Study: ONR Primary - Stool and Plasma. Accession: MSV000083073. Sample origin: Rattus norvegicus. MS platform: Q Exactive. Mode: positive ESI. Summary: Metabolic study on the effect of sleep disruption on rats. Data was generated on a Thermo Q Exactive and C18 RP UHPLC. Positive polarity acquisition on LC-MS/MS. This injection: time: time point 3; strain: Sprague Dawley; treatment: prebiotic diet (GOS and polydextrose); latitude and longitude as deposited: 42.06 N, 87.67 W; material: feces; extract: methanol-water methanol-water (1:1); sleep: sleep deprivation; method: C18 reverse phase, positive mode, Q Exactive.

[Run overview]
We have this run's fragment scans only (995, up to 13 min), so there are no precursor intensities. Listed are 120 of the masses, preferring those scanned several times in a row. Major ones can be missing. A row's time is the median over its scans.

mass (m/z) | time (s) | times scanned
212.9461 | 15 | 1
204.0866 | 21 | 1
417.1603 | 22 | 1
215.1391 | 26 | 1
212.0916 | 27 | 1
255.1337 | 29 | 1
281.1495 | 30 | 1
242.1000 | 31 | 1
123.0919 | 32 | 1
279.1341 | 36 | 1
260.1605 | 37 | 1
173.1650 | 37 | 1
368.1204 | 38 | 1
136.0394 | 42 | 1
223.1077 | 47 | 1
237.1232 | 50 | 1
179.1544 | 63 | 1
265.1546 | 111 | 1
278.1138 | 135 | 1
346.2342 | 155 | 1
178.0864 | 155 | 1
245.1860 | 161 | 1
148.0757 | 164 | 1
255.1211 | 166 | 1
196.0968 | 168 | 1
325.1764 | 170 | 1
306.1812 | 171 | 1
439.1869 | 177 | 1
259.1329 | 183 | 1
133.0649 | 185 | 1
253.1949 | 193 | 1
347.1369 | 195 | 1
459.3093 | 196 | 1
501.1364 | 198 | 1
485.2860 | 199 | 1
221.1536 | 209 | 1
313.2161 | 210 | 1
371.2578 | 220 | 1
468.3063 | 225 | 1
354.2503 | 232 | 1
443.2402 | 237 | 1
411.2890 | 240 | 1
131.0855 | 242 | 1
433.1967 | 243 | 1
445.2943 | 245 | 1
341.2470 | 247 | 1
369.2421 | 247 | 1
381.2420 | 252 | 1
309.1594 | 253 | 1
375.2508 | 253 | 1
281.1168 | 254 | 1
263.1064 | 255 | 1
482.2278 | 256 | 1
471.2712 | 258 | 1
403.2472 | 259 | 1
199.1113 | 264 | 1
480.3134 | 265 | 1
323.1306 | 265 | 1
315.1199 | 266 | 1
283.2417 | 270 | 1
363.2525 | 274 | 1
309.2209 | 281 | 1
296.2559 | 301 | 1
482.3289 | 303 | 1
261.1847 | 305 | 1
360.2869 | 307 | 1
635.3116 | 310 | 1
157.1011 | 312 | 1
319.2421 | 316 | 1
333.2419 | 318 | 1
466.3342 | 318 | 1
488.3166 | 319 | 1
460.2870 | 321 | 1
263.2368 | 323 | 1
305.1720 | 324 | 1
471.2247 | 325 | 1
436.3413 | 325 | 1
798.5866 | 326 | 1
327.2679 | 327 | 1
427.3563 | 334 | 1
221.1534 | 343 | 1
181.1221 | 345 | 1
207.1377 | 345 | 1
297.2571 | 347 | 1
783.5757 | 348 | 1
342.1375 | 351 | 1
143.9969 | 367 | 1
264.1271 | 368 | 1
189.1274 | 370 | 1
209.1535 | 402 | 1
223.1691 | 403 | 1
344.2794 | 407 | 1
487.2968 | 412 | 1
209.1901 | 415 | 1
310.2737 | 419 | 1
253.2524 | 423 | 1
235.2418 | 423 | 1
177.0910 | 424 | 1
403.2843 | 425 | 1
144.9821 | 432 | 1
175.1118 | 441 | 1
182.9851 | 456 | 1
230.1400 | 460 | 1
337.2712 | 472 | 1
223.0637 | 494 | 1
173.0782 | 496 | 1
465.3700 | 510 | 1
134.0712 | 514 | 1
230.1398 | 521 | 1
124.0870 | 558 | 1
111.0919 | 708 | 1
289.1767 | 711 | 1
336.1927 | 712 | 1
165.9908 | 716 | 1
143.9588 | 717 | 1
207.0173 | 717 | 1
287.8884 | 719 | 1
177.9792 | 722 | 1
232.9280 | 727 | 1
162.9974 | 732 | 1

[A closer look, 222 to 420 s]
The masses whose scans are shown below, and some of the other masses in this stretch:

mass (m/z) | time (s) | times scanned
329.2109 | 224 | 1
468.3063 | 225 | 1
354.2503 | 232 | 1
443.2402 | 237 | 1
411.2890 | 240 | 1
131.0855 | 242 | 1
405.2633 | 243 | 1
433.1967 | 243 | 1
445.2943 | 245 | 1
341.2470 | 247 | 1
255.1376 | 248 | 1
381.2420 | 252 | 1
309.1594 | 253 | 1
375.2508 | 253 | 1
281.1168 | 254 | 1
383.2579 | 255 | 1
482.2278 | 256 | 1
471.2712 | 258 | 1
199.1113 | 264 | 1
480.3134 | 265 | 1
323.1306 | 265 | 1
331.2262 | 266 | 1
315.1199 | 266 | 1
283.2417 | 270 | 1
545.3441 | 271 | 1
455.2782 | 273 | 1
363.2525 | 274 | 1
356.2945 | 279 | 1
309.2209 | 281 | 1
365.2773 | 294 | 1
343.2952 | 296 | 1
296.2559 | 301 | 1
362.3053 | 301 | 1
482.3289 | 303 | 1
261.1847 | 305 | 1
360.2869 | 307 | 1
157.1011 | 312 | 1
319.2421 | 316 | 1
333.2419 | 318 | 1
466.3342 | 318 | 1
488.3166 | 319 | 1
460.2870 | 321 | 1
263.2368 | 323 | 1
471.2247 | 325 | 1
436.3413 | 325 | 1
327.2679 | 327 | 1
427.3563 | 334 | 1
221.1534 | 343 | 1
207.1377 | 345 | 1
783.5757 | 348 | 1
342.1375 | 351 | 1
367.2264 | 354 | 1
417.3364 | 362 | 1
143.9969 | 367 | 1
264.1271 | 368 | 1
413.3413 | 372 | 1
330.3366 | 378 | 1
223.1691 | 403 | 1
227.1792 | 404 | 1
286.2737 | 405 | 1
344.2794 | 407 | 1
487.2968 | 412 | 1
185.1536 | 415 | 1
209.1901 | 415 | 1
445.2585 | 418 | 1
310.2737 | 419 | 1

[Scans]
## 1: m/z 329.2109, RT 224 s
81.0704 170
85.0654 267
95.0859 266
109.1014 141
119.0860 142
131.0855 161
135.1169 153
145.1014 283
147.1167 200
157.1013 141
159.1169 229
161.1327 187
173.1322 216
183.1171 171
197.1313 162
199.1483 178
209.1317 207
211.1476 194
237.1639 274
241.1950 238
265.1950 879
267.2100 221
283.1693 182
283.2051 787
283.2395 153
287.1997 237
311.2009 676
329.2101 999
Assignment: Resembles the [M+H-H2O]+ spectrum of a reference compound (CC1(C(=O)O)CCCC2(C)C1CCC13CC(CCC21)C1(CO)OC31, m/z 317.2111); the precursor differs by +C. That gives C21H29O3+. Treat the relationship as a lead only.
Fragment ions:
- 329.2101 precursor
- 311.2009 C21H27O2+
- 287.1997 C19H27O2+
- 283.2051 C20H27O+
- 265.1950 C20H25+
- 241.1950 C18H25+
- 237.1639 C18H21+
- 211.1476 C16H19+
- 199.1483 C15H19+
- 183.1171 C14H15+
- 173.1322 C13H17+
- 159.1169 C12H15+
- 157.1013 C12H13+
- 147.1167 C11H15+
- 145.1014 C11H13+
- 135.1169 C10H15+
- 131.0855 C10H11+
- 119.0860 C9H11+
- 109.1014 C8H13+
- 95.0859 C7H11+
- 81.0704 C6H9+

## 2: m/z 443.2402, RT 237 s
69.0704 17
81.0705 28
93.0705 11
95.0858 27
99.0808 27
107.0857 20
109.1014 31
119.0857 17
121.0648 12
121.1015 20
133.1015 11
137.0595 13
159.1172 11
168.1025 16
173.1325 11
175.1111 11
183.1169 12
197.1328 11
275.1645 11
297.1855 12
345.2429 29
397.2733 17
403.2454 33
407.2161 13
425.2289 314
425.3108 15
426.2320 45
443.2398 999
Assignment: Likely formula C24H36O6 ([M+Na]+, ion C24H36NaO6+).
Fragment ions:
- 443.2398 precursor
- 425.2289 C24H34NaO5+
- 345.2429 C22H33O3+
- 137.0595 C8H9O2+
- 121.1015 C9H13+
- 119.0857 C9H11+
- 109.1014 C8H13+
- 107.0857 C8H11+
- 99.0808 C6H11O+
- 95.0858 C7H11+
- 81.0705 C6H9+
- 69.0704 C5H9+

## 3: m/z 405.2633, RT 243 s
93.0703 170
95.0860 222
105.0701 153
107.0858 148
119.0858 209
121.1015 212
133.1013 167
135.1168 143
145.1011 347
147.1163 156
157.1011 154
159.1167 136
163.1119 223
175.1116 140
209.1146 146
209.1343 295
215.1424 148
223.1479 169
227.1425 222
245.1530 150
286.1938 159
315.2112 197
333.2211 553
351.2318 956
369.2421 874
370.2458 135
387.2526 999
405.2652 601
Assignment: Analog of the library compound (CC(CCC(=O)O)C1CCC2C3C(=O)C(O)C4CC(O)CCC4(C)C3CCC12C); mass difference -2.0157, -H2. Ion C24H37O5+, neutral C24H36O5. The formula is firmer than the structure.
Fragment ions:
- 405.2652 precursor
- 387.2526 C24H35O4+
- 369.2421 C24H33O3+
- 351.2318 C24H31O2+
- 333.2211 C24H29O+
- 315.2112 C24H27+
- 227.1425 C16H19O+
- 215.1424 C15H19O+
- 175.1116 C12H15O+
- 163.1119 C11H15O+
- 159.1167 C12H15+
- 157.1011 C12H13+
- 147.1163 C11H15+
- 145.1011 C11H13+
- 135.1168 C10H15+
- 133.1013 C10H13+
- 121.1015 C9H13+
- 119.0858 C9H11+
- 107.0858 C8H11+
- 105.0701 C8H9+
- 95.0860 C7H11+
- 93.0703 C7H9+

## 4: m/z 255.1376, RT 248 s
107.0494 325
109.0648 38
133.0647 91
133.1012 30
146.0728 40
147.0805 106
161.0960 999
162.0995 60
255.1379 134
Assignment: The ion is C17H19O2+.
Fragment ions:
- 255.1379 precursor
- 161.0960 C11H13O+
- 147.0805 C10H11O+
- 133.0647 C9H9O+
- 107.0494 C7H7O+

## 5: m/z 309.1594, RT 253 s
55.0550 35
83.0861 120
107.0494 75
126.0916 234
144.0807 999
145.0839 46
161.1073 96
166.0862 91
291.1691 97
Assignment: Best ion formula, uncertain: C19H21N2O2+.
Fragment ions:
- 166.0862 C9H12NO2+
- 161.1073 C10H13N2+
- 144.0807 C10H10N+
- 126.0916 C7H12NO+
- 107.0494 C7H7O+
- 83.0861 C6H11+

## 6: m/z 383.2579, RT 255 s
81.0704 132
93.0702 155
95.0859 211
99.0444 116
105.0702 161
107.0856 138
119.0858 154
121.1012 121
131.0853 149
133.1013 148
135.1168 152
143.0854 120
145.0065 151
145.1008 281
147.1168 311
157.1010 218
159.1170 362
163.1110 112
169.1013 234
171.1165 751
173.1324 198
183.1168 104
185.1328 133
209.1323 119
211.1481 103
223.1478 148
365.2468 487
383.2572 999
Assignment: The ion is C25H35O3+.
Fragment ions:
- 383.2572 precursor
- 365.2468 C25H33O2+
- 223.1478 C17H19+
- 211.1481 C16H19+
- 209.1323 C16H17+
- 185.1328 C14H17+
- 183.1168 C14H15+
- 173.1324 C13H17+
- 171.1165 C13H15+
- 169.1013 C13H13+
- 163.1110 C11H15O+
- 159.1170 C12H15+
- 157.1010 C12H13+
- 147.1168 C11H15+
- 145.1008 C11H13+
- 143.0854 C11H11+
- 135.1168 C10H15+
- 133.1013 C10H13+
- 131.0853 C10H11+
- 121.1012 C9H13+
- 119.0858 C9H11+
- 107.0856 C8H11+
- 105.0702 C8H9+
- 99.0444 C5H7O2+
- 95.0859 C7H11+
- 93.0702 C7H9+
- 81.0704 C6H9+

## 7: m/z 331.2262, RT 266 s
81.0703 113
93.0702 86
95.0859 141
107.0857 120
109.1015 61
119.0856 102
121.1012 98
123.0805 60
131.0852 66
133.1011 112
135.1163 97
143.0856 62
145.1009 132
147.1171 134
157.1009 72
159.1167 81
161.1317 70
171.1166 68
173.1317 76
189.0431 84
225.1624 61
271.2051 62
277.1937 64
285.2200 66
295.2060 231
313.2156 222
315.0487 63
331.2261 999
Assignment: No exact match. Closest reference: 9-acetyl-17-hydroxy-10,14-dimethyl-20-oxahexacyclo[11.9.0.0<2,10>.0<4,9>.0<14, 19>.0<19,21>]docosane, CC(=O)C12CCCCC1CC1C3CC4OC45CC(O)CCC5(C)C3CCC12C ([M+H]+ 387.2894), shifted by -56.0626 (-C4H8). That gives C21H30O3 ([M+H]+). The link is tentative.
Fragment ions:
- 331.2261 precursor
- 313.2156 C21H29O2+
- 295.2060 C21H27O+
- 173.1317 C13H17+
- 171.1166 C13H15+
- 161.1317 C12H17+
- 159.1167 C12H15+
- 157.1009 C12H13+
- 147.1171 C11H15+
- 145.1009 C11H13+
- 143.0856 C11H11+
- 135.1163 C10H15+
- 133.1011 C10H13+
- 131.0852 C10H11+
- 121.1012 C9H13+
- 119.0856 C9H11+
- 109.1015 C8H13+
- 107.0857 C8H11+
- 95.0859 C7H11+
- 93.0702 C7H9+
- 81.0703 C6H9+

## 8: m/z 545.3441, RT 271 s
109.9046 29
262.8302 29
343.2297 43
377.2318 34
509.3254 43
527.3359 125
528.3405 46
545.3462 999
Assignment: The ion is C30H50NaO7+.
Fragment ions:
- 545.3462 precursor
- 527.3359 C30H48NaO6+

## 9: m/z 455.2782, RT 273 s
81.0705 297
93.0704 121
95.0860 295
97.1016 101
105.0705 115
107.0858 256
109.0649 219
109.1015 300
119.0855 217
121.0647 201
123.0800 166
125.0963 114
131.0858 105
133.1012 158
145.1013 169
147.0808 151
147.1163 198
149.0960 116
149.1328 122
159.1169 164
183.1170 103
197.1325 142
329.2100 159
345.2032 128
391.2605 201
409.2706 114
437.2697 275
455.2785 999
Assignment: The ion is C28H39O5+.
Fragment ions:
- 455.2785 precursor
- 437.2697 C28H37O4+
- 329.2100 C21H29O3+
- 197.1325 C15H17+
- 183.1170 C14H15+
- 159.1169 C12H15+
- 149.1328 C11H17+
- 149.0960 C10H13O+
- 147.1163 C11H15+
- 147.0808 C10H11O+
- 145.1013 C11H13+
- 133.1012 C10H13+
- 131.0858 C10H11+
- 125.0963 C8H13O+
- 123.0800 C8H11O+
- 121.0647 C8H9O+
- 119.0855 C9H11+
- 109.1015 C8H13+
- 109.0649 C7H9O+
- 107.0858 C8H11+
- 105.0705 C8H9+
- 97.1016 C7H13+
- 95.0860 C7H11+
- 93.0704 C7H9+
- 81.0705 C6H9+

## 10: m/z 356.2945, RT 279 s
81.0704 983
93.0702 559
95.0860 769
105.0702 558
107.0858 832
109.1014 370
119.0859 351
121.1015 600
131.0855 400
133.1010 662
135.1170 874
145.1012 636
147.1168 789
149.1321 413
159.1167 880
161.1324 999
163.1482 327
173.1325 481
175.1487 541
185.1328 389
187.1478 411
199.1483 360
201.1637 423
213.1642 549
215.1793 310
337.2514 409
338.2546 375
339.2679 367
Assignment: Likely formula C24H41NO3 ([M+H-2H2O]+, ion C24H38NO+).
Possible structures (probability):
- CC(CCC(N)=O)C1CCC2C3CC(O)C4CC(O)CCC4(C)C3CCC12C as [M+H-2H2O]+ (in silico) 8%
- CC(CCC(N)=O)C1CCC2C3C(O)CC4CC(O)CCC4(C)C3CCC12C as [M+H-2H2O]+ 4%
- CC(CCC(N)=O)C1CCC2C3CC=C4CC(O)CCC4(C)C3CCC12C as [M+H-H2O]+ 3%
- other 85%
Fragment ions:
- 339.2679 C24H35O+
- 215.1793 C16H23+
- 213.1642 C16H21+
- 201.1637 C15H21+
- 199.1483 C15H19+
- 187.1478 C14H19+
- 185.1328 C14H17+
- 175.1487 C13H19+
- 173.1325 C13H17+
- 163.1482 C12H19+
- 161.1324 C12H17+
- 159.1167 C12H15+
- 149.1321 C11H17+
- 147.1168 C11H15+
- 145.1012 C11H13+
- 135.1170 C10H15+
- 133.1010 C10H13+
- 131.0855 C10H11+
- 121.1015 C9H13+
- 119.0859 C9H11+
- 109.1014 C8H13+
- 107.0858 C8H11+
- 105.0702 C8H9+
- 95.0860 C7H11+
- 93.0702 C7H9+
- 81.0704 C6H9+

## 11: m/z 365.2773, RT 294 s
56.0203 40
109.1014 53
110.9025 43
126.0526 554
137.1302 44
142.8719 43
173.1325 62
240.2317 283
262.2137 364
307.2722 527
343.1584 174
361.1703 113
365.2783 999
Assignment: Lauramidopropyl betaine, CCCCCCCCCCCC(=O)NCCC[N+](C)(C)CC(=O)[O-] or a close isomer (C19H38N2O3, [M+Na]+). Class: Carboxylic acids and derivatives.
Fragment ions:
- 365.2783 precursor
- 307.2722 C17H36N2NaO+
- 262.2137 C15H29NNaO+
- 240.2317 C15H30NO+
- 173.1325 C13H17+
- 126.0526 C4H9NNaO2+
- 109.1014 C8H13+

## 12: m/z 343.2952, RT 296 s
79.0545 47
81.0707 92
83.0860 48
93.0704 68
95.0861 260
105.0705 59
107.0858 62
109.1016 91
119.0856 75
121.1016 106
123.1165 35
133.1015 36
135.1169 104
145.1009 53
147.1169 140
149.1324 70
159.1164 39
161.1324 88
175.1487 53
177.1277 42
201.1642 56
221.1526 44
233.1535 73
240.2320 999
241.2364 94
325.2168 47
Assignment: Appears at about the same time as scan 11, and together they fit one molecule, C19H38N2O3, as [M+Na]+ there and [M+H]+ here. That would make the ion C19H39N2O3+.
Fragment ions:
- 240.2320 C15H30NO+
- 177.1277 C12H17O+
- 175.1487 C13H19+
- 161.1324 C12H17+
- 149.1324 C11H17+
- 147.1169 C11H15+
- 145.1009 C11H13+
- 135.1169 C10H15+
- 121.1016 C9H13+
- 119.0856 C9H11+
- 109.1016 C8H13+
- 107.0858 C8H11+
- 105.0705 C8H9+
- 95.0861 C7H11+
- 93.0704 C7H9+
- 83.0860 C6H11+
- 81.0707 C6H9+
- 79.0545 C6H7+

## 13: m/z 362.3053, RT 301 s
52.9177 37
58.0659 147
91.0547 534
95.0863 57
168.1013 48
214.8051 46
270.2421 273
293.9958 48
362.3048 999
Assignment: The ion is C23H40NO2+.
Fragment ions:
- 362.3048 precursor
- 270.2421 C16H32NO2+
- 168.1013 C9H14NO2+
- 95.0863 C7H11+
- 91.0547 C7H7+
- 58.0659 C3H8N+

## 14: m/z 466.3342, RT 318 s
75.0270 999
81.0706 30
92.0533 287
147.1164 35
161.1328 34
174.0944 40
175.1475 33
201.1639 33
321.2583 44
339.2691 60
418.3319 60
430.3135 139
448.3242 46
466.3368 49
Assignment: Likely formula C27H47NO3S ([M+H]+, ion C27H48NO3S+). Class: Steroids and steroid derivatives.
Possible structures for C27H47NO3S [M+H]+ (probability):
- CSCCNC(=O)CCC(C)C1CCC2C3CCC4CC(O)CCC4(C)C3CC(O)C12C 16%
- CSCCNC(=O)CCC(C)C1CCC2C3C(O)CC4CC(O)CCC4(C)C3CCC12C 11%
- CSCCNC(=O)CCC(C)C1CCC2C3CC(O)C4CC(O)CCC4(C)C3CCC12C (in silico) 3%
- other 70%
Fragment ions:
- 466.3368 precursor
- 448.3242 C27H46NO2S+
- 430.3135 C27H44NOS+
- 418.3319 C26H44NO3+
- 339.2691 C24H35O+
- 321.2583 C24H33+
- 92.0533 C3H10NS+
- 75.0270 C3H7S+

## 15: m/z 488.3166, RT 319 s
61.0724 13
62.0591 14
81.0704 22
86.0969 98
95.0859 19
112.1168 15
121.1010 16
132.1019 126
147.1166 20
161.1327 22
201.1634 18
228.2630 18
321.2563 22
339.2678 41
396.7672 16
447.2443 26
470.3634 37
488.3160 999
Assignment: Comes out with scan 14, and the two masses fit one molecule, C27H47NO3S, as [M+H]+ there and [M+Na]+ here. [M+Na]+ of C27H47NO3S; a weak lead is CSCCNC(=O)CCC(C)C1CCC2C3CCC4CC(O)CCC4(C)C3CC(O)C12C or something close to it. This ion alone may not settle the call.
Fragment ions:
- 488.3160 precursor
- 339.2678 C24H35O+
- 201.1634 C15H21+
- 161.1327 C12H17+
- 147.1166 C11H15+
- 132.1019 C6H14NO2+
- 121.1010 C9H13+
- 95.0859 C7H11+
- 86.0969 C5H12N+
- 81.0704 C6H9+

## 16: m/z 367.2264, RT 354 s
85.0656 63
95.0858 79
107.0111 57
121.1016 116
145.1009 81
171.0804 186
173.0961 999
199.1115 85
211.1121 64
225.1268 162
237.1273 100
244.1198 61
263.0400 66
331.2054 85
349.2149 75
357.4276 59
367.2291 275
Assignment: The ion is C24H31O3+.
Fragment ions:
- 367.2291 precursor
- 349.2149 C24H29O2+
- 331.2054 C24H27O+
- 237.1273 C17H17O+
- 225.1268 C16H17O+
- 211.1121 C15H15O+
- 199.1115 C14H15O+
- 173.0961 C12H13O+
- 171.0804 C12H11O+
- 145.1009 C11H13+
- 121.1016 C9H13+
- 95.0858 C7H11+
- 85.0656 C5H9O+

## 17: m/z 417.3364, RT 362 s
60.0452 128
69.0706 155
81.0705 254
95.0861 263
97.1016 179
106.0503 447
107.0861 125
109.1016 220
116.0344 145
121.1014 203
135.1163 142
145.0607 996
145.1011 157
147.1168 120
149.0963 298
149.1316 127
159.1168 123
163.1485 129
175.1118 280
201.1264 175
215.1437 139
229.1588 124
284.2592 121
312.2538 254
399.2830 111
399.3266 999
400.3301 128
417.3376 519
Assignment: The ion is C27H45O3+.
Possible structures for C27H44O3 [M+H]+ (probability):
- 3beta,26-dihydroxycholest-5-en-7-one, CC(CO)CCCC(C)C1CCC2C3C(=O)C=C4CC(O)CCC4(C)C3CCC12C 11%
- 7-keto-25-hydroxycholesterol, CC(CCCC(C)(C)O)C1CCC2C3C(=O)C=C4CC(O)CCC4(C)C3CCC12C 5%
- CC(CCC(C)(C)O)C1CCC2C3C(=O)C=C4CC(C)(O)CCC4(C)C3CCC12C 3%
- other 81%
Fragment ions:
- 417.3376 precursor
- 399.3266 C27H43O2+
- 229.1588 C16H21O+
- 215.1437 C15H19O+
- 175.1118 C12H15O+
- 163.1485 C12H19+
- 159.1168 C12H15+
- 149.0963 C10H13O+
- 147.1168 C11H15+
- 145.1011 C11H13+
- 135.1163 C10H15+
- 121.1014 C9H13+
- 109.1016 C8H13+
- 107.0861 C8H11+
- 97.1016 C7H13+
- 95.0861 C7H11+
- 81.0705 C6H9+
- 69.0706 C5H9+

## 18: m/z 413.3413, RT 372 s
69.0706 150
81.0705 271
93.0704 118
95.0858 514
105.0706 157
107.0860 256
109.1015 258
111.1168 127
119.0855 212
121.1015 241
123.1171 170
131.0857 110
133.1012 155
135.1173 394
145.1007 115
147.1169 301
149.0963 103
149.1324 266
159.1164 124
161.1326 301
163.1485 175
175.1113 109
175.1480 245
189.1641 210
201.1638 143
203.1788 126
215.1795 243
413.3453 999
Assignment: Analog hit: Uvaol | CC1CCC2(CO)CCC3(C)C(=CCC4C5(C)CCC(O)C(C)(C)C5CCC43C)C2C1C | [M+H]+ | delta -30.0470 | -C2H6. Formula C28H44O2, [M+H]+. The formula is firmer than the structure.
Fragment ions:
- 413.3453 precursor
- 215.1795 C16H23+
- 203.1788 C15H23+
- 201.1638 C15H21+
- 189.1641 C14H21+
- 175.1480 C13H19+
- 163.1485 C12H19+
- 161.1326 C12H17+
- 159.1164 C12H15+
- 149.1324 C11H17+
- 149.0963 C10H13O+
- 147.1169 C11H15+
- 145.1007 C11H13+
- 135.1173 C10H15+
- 133.1012 C10H13+
- 131.0857 C10H11+
- 123.1171 C9H15+
- 121.1015 C9H13+
- 119.0855 C9H11+
- 109.1015 C8H13+
- 107.0860 C8H11+
- 105.0706 C8H9+
- 95.0858 C7H11+
- 93.0704 C7H9+
- 81.0705 C6H9+
- 69.0706 C5H9+

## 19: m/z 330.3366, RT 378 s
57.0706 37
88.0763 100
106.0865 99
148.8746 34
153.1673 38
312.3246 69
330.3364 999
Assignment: The ion is C20H44NO2+.
Fragment ions:
- 330.3364 precursor
- 57.0706 C4H9+

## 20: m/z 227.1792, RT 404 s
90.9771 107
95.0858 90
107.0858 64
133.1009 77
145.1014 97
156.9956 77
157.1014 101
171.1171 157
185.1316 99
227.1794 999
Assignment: The ion is C17H23+.
Possible structures for C17H24O [M+H-H2O]+ (probability):
- 1,1,4a,6-tetramethyl-3,4,9,9a-tetrahydro-2H-fluoren-9-ol, Cc1ccc2c(c1)C1(C)CCCC(C)(C)C1C2O 26%
- 1,4a,7-trimethyl-2,3,4,9,10,10a-hexahydrophenanthren-1-ol, Cc1ccc2c(c1)CCC1C(C)(O)CCCC21C 8%
- 1,4a,6-trimethyl-2,3,4,9,10,10a-hexahydrophenanthren-1-ol, Cc1ccc2c(c1)C1(C)CCCC(C)(O)C1CC2 4%
- 1,1,4a,9-tetramethyl-2,3,4,9a-tetrahydrofluoren-9-ol, CC1(C)CCCC2(C)c3ccccc3C(C)(O)C12 3%
- other 59%
Fragment ions:
- 227.1794 precursor
- 171.1171 C13H15+
- 157.1014 C12H13+
- 145.1014 C11H13+
- 133.1009 C10H13+
- 107.0858 C8H11+
- 95.0858 C7H11+

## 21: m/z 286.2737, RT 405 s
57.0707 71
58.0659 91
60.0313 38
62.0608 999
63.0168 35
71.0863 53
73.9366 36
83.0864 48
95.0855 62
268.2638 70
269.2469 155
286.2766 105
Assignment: Putatively Pentadecanoyl Ethanolamide (C17H35NO2, [M+H]+): CCCCCCCCCCCCCCC(=O)NCCO In shorthand, NAE 15:0. Branching and double-bond position are not determined by this spectrum.
Fragment ions:
- 286.2766 precursor
- 269.2469 C17H33O2+
- 268.2638 C17H34NO+
- 95.0855 C7H11+
- 83.0864 C6H11+
- 71.0863 C5H11+
- 62.0608 C2H8NO+
- 57.0707 C4H9+

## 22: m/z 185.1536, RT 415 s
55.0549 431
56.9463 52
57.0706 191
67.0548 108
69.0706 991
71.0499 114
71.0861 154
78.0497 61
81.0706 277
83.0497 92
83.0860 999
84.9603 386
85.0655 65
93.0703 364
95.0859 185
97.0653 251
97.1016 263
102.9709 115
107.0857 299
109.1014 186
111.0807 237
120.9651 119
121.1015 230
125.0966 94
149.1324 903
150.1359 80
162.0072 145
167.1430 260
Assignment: [M+H]+ of C11H20O2. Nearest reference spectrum delta-Undecalactone, CCCCCCC1CCCC(=O)O1; the fit is partial, so an isomer is as likely. Could also be gamma-Undecalactone (CCCCCCCC1CCC(=O)O1).
Fragment ions:
- 167.1430 C11H19O+
- 149.1324 C11H17+
- 125.0966 C8H13O+
- 121.1015 C9H13+
- 111.0807 C7H11O+
- 109.1014 C8H13+
- 107.0857 C8H11+
- 97.0653 C6H9O+
- 95.0859 C7H11+
- 93.0703 C7H9+
- 83.0860 C6H11+
- 81.0706 C6H9+

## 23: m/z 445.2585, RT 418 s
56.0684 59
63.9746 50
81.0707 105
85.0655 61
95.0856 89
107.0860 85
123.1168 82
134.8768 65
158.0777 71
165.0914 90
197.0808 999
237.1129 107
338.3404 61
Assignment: The ion is C26H37O6+.
Fragment ions:
- 237.1129 C13H17O4+
- 197.0808 C10H13O4+
- 165.0914 C10H13O2+
- 123.1168 C9H15+
- 107.0860 C8H11+
- 95.0856 C7H11+
- 85.0655 C5H9O+
- 81.0707 C6H9+

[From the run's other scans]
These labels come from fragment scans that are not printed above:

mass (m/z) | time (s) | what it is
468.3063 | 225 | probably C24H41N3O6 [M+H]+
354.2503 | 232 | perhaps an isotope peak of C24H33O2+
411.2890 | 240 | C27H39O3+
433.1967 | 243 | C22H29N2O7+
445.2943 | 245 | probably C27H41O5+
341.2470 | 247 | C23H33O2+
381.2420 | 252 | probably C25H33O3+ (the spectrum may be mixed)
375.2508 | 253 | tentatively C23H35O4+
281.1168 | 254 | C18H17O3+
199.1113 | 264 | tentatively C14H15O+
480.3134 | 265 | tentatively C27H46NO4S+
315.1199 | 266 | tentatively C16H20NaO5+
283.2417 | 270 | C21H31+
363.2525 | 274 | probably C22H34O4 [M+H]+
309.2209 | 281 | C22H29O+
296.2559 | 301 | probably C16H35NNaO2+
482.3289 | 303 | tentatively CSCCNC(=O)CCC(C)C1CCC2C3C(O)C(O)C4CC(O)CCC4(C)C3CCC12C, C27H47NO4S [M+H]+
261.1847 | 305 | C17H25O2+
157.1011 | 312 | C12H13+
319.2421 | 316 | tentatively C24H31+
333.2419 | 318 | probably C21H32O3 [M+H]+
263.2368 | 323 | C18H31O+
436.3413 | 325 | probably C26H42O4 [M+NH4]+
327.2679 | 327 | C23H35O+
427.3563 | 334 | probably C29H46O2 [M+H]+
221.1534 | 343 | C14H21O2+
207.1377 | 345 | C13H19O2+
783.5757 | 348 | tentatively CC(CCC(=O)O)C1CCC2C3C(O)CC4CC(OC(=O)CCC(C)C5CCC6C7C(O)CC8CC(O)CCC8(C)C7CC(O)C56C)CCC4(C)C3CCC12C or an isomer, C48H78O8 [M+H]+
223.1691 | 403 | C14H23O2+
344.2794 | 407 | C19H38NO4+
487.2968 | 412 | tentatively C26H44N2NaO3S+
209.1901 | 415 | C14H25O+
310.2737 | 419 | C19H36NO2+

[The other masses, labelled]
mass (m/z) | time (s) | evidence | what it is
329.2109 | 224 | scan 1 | C21H29O3+
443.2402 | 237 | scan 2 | probably C24H36O6 [M+Na]+
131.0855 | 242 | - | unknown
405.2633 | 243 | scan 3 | C24H37O5+
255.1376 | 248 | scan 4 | C17H19O2+
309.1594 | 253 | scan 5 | tentatively C19H21N2O2+
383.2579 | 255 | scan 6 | C25H35O3+
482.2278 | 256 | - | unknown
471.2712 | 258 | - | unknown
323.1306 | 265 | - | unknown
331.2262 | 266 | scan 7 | probably C21H30O3 [M+H]+
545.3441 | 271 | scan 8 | C30H50NaO7+
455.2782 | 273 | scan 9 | C28H39O5+
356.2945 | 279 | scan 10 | probably C24H41NO3 [M+H-2H2O]+
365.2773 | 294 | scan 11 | Lauramidopropyl betaine or an isomer, C19H38N2O3 [M+Na]+, usually a lab contaminant
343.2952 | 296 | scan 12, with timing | probably [M+H]+ of the molecule that gives 365.2773 (Lauramidopropyl betaine or an isomer), usually a lab contaminant
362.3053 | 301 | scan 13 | C23H40NO2+
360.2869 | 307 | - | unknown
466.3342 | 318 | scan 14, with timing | probably [M+H]+ of the molecule that gives 488.3166 (C27H47NO3S)
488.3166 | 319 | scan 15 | tentatively CSCCNC(=O)CCC(C)C1CCC2C3CCC4CC(O)CCC4(C)C3CC(O)C12C or an isomer, C27H47NO3S [M+Na]+
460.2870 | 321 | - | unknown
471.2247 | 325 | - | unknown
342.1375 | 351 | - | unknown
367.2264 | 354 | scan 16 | C24H31O3+
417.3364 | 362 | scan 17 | C27H45O3+
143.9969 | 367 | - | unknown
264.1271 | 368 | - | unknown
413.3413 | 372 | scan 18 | probably C28H44O2 [M+H]+
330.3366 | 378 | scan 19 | C20H44NO2+
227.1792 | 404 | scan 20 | C17H23+
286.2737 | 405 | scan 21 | putatively Pentadecanoyl Ethanolamide or an isomer, C17H35NO2 [M+H]+
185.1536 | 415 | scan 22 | tentatively delta-Undecalactone or an isomer, C11H20O2 [M+H]+
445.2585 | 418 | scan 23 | C26H37O6+

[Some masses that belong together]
- At 294 s, 2 masses probably come from one molecule, Lauramidopropyl betaine or an isomer (C19H38N2O3), usually a lab contaminant: 365.2773 [M+Na]+ and 343.2952 [M+H]+.
- At 319 s, 2 masses probably come from one molecule, tentatively CSCCNC(=O)CCC(C)C1CCC2C3CCC4CC(O)CCC4(C)C3CC(O)C12C or an isomer (C27H47NO3S): 488.3166 [M+Na]+ and 466.3342 [M+H]+.